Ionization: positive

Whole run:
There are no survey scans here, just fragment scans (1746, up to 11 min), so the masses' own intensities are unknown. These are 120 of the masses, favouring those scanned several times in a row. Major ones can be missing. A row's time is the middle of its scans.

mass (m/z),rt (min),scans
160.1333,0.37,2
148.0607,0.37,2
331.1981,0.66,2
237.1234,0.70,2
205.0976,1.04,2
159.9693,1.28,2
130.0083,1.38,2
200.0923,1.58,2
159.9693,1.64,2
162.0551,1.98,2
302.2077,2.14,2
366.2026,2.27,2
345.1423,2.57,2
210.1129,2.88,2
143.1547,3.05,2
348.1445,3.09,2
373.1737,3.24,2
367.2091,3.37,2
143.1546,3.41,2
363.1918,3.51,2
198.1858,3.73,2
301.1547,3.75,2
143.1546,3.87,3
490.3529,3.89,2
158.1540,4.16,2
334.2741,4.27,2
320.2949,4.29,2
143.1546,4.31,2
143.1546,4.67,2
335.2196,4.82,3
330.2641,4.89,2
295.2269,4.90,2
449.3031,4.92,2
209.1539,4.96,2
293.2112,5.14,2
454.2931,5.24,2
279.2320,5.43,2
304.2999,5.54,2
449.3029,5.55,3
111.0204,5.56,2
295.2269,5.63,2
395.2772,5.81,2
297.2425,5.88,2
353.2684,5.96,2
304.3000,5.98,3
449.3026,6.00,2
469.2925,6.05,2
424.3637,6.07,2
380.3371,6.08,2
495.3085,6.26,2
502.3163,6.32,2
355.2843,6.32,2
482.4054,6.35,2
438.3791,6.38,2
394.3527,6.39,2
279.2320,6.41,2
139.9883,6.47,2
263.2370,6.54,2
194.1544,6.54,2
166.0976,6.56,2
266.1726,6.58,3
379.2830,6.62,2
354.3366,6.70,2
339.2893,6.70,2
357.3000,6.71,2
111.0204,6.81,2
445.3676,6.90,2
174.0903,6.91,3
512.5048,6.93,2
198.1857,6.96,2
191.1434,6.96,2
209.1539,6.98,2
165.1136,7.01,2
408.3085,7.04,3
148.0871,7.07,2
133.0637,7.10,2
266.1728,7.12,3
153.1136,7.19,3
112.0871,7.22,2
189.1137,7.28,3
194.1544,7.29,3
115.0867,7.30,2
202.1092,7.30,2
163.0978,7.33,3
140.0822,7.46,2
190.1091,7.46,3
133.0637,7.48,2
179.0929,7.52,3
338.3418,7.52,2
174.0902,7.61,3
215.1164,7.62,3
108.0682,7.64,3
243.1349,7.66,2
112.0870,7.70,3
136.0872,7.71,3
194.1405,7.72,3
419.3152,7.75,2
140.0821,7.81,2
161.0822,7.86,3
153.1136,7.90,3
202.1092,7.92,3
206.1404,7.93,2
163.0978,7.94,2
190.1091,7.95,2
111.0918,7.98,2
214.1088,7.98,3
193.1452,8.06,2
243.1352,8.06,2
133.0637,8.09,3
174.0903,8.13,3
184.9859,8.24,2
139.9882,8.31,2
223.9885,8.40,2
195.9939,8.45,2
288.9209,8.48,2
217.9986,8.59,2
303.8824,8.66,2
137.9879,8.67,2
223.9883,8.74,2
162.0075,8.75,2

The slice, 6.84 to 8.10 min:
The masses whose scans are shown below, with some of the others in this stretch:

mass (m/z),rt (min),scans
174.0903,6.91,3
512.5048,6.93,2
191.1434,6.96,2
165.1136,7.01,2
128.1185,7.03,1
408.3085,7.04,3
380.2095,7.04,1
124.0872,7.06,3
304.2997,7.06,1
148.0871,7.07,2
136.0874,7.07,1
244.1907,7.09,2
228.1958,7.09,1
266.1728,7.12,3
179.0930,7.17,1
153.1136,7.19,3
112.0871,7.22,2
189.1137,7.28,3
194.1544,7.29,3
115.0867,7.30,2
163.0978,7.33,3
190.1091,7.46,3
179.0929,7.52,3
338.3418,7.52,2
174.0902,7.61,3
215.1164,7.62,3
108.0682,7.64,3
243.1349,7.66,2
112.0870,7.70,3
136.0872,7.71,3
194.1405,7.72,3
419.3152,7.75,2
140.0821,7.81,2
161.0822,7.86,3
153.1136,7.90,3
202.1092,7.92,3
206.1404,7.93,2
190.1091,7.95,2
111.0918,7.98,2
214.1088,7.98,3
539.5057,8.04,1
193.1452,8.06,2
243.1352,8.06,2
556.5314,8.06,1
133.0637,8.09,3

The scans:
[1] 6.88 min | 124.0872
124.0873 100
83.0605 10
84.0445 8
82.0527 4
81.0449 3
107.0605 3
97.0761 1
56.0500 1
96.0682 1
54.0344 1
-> Composition C6H10N3+; not identified further.
Peak assignments: 54.0344 C3H4N+ (C3H6N2 lost); 56.0500 C3H6N+ (C3H4N2 lost); 81.0449 C4H5N2+ (C2H5N lost); 83.0605 C4H7N2+ (C2H3N lost); 97.0761 C5H9N2+ (HCN lost); 107.0605 C6H7N2+ (NH3 lost); 124.0873 C6H10N3+ precursor

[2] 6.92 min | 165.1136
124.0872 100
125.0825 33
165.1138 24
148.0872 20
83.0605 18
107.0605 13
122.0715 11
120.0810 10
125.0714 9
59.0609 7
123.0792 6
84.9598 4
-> Composition C8H13N4+; not identified further.
Peak assignments: 59.0609 C2H7N2+; 83.0605 C4H7N2+ (C4H6N2 lost); 107.0605 C6H7N2+ (C2H6N2 lost); 122.0715 C6H8N3+ (C2H5N lost); 124.0872 C6H10N3+ (C2H3N lost); 125.0825 C5H9N4+ (C3H4 lost); 148.0872 C8H10N3+ (NH3 lost); 165.1138 C8H13N4+ precursor

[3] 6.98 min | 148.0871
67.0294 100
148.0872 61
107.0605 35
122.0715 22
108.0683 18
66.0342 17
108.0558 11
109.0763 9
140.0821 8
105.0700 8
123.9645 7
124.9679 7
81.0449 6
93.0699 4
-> Best ion formula, uncertain: C8H10N3+.
Peak assignments: 66.0342 C4H4N+ (C4H6N2 lost); 67.0294 C3H3N2+ (C5H7N lost); 81.0449 C4H5N2+ (C4H5N lost); 93.0699 C7H9+ (CHN3 lost); 107.0605 C6H7N2+ (C2H3N lost); 108.0558 C5H6N3+ (C3H4 lost); 108.0683 C6H8N2+•; 109.0763 C6H9N2+ (C2HN lost); 122.0715 C6H8N3+ (C2H2 lost); 148.0872 C8H10N3+ precursor

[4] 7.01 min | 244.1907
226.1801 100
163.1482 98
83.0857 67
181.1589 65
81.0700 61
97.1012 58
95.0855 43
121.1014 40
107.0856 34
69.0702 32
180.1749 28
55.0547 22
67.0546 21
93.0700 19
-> Composition C13H26NO3+; not identified further. Class: Fatty Acyls.
Peak assignments: 55.0547 C4H7+; 67.0546 C5H7+; 69.0702 C5H9+; 81.0700 C6H9+; 83.0857 C6H11+; 93.0700 C7H9+; 95.0855 C7H11+; 97.1012 C7H13+; 107.0856 C8H11+; 121.1014 C9H13+; 163.1482 C12H19+; 180.1749 C12H22N+ (CH2O2 + H2O lost); 181.1589 C12H21O+ (CH5NO2 lost); 226.1801 C13H24NO2+ (H2O lost)

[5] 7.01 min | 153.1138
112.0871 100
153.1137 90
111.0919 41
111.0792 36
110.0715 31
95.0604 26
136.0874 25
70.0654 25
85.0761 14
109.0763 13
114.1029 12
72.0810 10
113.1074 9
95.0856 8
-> Composition C7H13N4+; not identified further.
Peak assignments: 70.0654 C4H8N+ (C3H5N3 lost); 72.0810 C4H10N+ (C3H3N3 lost); 85.0761 C4H9N2+ (C3H4N2 lost); 95.0604 C5H7N2+ (C2H6N2 lost); 109.0763 C6H9N2+ (CH4N2 lost); 110.0715 C5H8N3+ (C2H5N lost); 111.0919 C6H11N2+ (CH2N2 lost); 112.0871 C5H10N3+ (C2H3N lost); 113.1074 C6H13N2+ (CN2 lost); 114.1029 C5H12N3+ (C2HN lost); 136.0874 C7H10N3+ (NH3 lost); 153.1137 C7H13N4+ precursor

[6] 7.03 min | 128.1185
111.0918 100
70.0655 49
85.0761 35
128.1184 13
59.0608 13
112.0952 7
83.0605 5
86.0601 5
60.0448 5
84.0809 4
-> Composition C6H14N3+; not identified further.
Peak assignments: 59.0608 C2H7N2+ (C4H7N lost); 70.0655 C4H8N+ (C2H6N2 lost); 83.0605 C4H7N2+ (C2H7N lost); 84.0809 C5H10N+ (CH4N2 lost); 85.0761 C4H9N2+ (C2H5N lost); 111.0918 C6H11N2+ (NH3 lost); 128.1184 C6H14N3+ precursor
Possible structures for C6H13N3 [M+H]+ (probability): 0.10 2-(2-methyl-4,5-dihydroimidazol-1-yl)ethanamine, CC1=NCCN1CCN; 0.90 something else

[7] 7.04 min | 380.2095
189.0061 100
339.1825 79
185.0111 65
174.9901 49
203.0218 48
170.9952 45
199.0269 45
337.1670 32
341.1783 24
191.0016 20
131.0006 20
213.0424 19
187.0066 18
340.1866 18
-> No confident match or formula.

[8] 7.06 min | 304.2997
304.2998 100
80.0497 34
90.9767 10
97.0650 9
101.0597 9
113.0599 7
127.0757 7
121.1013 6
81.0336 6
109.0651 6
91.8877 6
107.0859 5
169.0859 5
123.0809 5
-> Composition C21H38N+; not identified further.

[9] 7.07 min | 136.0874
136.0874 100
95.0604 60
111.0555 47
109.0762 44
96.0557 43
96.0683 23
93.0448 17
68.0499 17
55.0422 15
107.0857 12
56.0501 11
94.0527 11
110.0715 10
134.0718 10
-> Composition C7H10N3+; not identified further.
Peak assignments: 56.0501 C3H6N+ (C4H4N2 lost); 68.0499 C4H6N+ (C3H4N2 lost); 93.0448 C5H5N2+ (C2H5N lost); 94.0527 C5H6N2+•; 95.0604 C5H7N2+ (C2H3N lost); 96.0557 C4H6N3+ (C3H4 lost); 109.0762 C6H9N2+ (HCN lost); 110.0715 C5H8N3+ (C2H2 lost); 136.0874 C7H10N3+ precursor

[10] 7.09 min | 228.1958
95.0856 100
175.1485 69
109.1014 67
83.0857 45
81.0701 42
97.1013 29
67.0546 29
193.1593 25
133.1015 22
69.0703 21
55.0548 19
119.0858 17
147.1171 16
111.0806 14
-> Composition C13H26NO2+; not identified further. Class: Fatty Acyls.
Peak assignments: 55.0548 C4H7+; 67.0546 C5H7+; 69.0703 C5H9+; 81.0701 C6H9+; 83.0857 C6H11+; 95.0856 C7H11+; 97.1013 C7H13+; 109.1014 C8H13+; 111.0806 C7H11O+; 119.0858 C9H11+; 133.1015 C10H13+; 147.1171 C11H15+; 175.1485 C13H19+ (2 H2O + NH3 lost); 193.1593 C13H21O+ (H2O + NH3 lost)

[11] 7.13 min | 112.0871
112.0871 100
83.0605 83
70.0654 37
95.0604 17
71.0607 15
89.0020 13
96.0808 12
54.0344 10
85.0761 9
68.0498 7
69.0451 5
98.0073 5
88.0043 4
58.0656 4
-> Composition C5H10N3+; not identified further.
Peak assignments: 54.0344 C3H4N+ (C2H6N2 lost); 58.0656 C3H8N+ (C2H2N2 lost); 68.0498 C4H6N+ (CH4N2 lost); 69.0451 C3H5N2+ (C2H5N lost); 70.0654 C4H8N+ (CH2N2 lost); 71.0607 C3H7N2+ (C2H3N lost); 83.0605 C4H7N2+ (CH3N lost); 85.0761 C4H9N2+ (HCN lost); 95.0604 C5H7N2+ (NH3 lost); 112.0871 C5H10N3+ precursor

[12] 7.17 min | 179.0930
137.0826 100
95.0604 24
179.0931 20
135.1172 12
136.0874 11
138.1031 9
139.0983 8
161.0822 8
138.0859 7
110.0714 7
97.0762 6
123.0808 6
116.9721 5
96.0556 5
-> Composition C8H11N4O+; not identified further.
Peak assignments: 95.0604 C5H7N2+ (C3H4N2O lost); 96.0556 C4H6N3+ (C4H5NO lost); 97.0762 C5H9N2+ (C3H2N2O lost); 110.0714 C5H8N3+ (C3H3NO lost); 136.0874 C7H10N3+ (HNCO lost); 137.0826 C6H9N4+ (C2H2O lost); 161.0822 C8H9N4+ (H2O lost); 179.0931 C8H11N4O+ precursor

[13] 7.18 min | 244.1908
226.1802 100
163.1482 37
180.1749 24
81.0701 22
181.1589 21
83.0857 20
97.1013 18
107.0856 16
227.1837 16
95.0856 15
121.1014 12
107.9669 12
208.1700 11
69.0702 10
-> C13H26NO3+; most likely C13H25NO3 as [M+H]+. No structure assigned.
Peak assignments: 69.0702 C5H9+; 81.0701 C6H9+; 83.0857 C6H11+; 95.0856 C7H11+; 97.1013 C7H13+; 107.0856 C8H11+; 121.1014 C9H13+; 163.1482 C12H19+; 180.1749 C12H22N+ (CH2O2 + H2O lost); 181.1589 C12H21O+ (CH5NO2 lost); 208.1700 C13H22NO+ (2 H2O lost); 226.1802 C13H24NO2+ (H2O lost)
Possible structures for C13H25NO3 [M+H]+ (probability): 0.21 13-amino-13-oxotridecanoic acid, NC(=O)CCCCCCCCCCCC(=O)O (in silico); 0.79 something else

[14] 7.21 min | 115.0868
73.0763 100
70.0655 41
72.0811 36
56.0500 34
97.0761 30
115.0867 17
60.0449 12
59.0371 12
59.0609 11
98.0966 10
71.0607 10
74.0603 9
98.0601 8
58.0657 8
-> C5H11N2O+; most likely C5H10N2O as [M+H]+. No structure assigned.
Peak assignments: 56.0500 C3H6N+ (C2H5NO lost); 58.0657 C3H8N+ (C2H3NO lost); 59.0609 C2H7N2+ (C3H4O lost); 60.0449 C2H6NO+ (C3H5N lost); 70.0655 C4H8N+ (CH3NO lost); 71.0607 C3H7N2+ (C2H4O lost); 72.0811 C4H10N+ (HNCO lost); 73.0763 C3H9N2+ (C2H2O lost); 74.0603 C3H8NO+ (C2H3N lost); 97.0761 C5H9N2+ (H2O lost); 98.0601 C5H8NO+ (NH3 lost); 115.0867 C5H11N2O+ precursor

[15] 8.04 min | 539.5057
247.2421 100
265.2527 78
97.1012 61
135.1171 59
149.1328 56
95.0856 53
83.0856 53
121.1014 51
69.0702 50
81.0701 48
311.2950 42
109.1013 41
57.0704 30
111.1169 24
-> Small ions: 149.1328 C11H17+, 135.1171 C10H15+, 121.1014 C9H13+, 111.1169 C8H15+, 109.1013 C8H13+, 97.1012 C7H13+, 95.0856 C7H11+, 83.0856 C6H11+, 81.0701 C6H9+, 69.0702 C5H9+, 57.0704 C4H9+.

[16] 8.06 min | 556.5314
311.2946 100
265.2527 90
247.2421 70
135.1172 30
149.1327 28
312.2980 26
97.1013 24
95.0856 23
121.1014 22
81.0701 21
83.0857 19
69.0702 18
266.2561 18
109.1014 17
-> Tentative formulas, best first: C34H70NO4+ 0.54. Assuming C34H70NO4+: fragments: 311.2946 C20H39O2+, 265.2527 C18H33O+, 247.2421 C18H31+, 149.1327 C11H17+, 135.1172 C10H15+, 121.1014 C9H13+, 109.1014 C8H13+, 97.1013 C7H13+, 95.0856 C7H11+, 83.0857 C6H11+, 81.0701 C6H9+, 69.0702 C5H9+.

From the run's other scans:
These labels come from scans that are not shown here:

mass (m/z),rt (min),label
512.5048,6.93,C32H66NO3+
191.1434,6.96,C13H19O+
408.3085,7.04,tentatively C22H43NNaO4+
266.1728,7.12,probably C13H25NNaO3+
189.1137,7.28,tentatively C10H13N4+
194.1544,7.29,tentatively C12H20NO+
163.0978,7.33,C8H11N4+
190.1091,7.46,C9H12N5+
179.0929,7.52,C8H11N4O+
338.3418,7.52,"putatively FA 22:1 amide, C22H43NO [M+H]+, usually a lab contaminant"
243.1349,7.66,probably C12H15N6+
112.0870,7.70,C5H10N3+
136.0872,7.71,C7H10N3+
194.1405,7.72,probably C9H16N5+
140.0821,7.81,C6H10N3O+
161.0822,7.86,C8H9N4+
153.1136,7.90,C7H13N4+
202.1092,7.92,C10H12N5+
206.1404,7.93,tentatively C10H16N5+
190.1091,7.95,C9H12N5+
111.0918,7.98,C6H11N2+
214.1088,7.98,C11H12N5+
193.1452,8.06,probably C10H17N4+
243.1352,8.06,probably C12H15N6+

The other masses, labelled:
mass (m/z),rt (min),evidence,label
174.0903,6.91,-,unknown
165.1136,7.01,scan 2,C8H13N4+
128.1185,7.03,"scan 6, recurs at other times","C6H14N3+ (perhaps background, or a peak's tail)"
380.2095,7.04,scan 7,unknown
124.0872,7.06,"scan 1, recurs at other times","C6H10N3+ (perhaps background, or a peak's tail)"
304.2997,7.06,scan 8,probably C21H38N+
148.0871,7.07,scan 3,tentatively C8H10N3+
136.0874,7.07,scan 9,C7H10N3+
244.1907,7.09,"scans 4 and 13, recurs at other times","probably C13H25NO3 [M+H]+ (perhaps background, or a peak's tail)"
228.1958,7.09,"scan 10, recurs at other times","C13H26NO2+ (perhaps background, or a peak's tail)"
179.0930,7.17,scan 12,C8H11N4O+
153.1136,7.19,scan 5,C7H13N4+
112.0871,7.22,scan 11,C5H10N3+
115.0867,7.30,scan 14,probably C5H10N2O [M+H]+
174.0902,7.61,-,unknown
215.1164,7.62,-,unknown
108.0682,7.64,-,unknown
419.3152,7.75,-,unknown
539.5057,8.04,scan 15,unknown
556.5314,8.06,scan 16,unknown
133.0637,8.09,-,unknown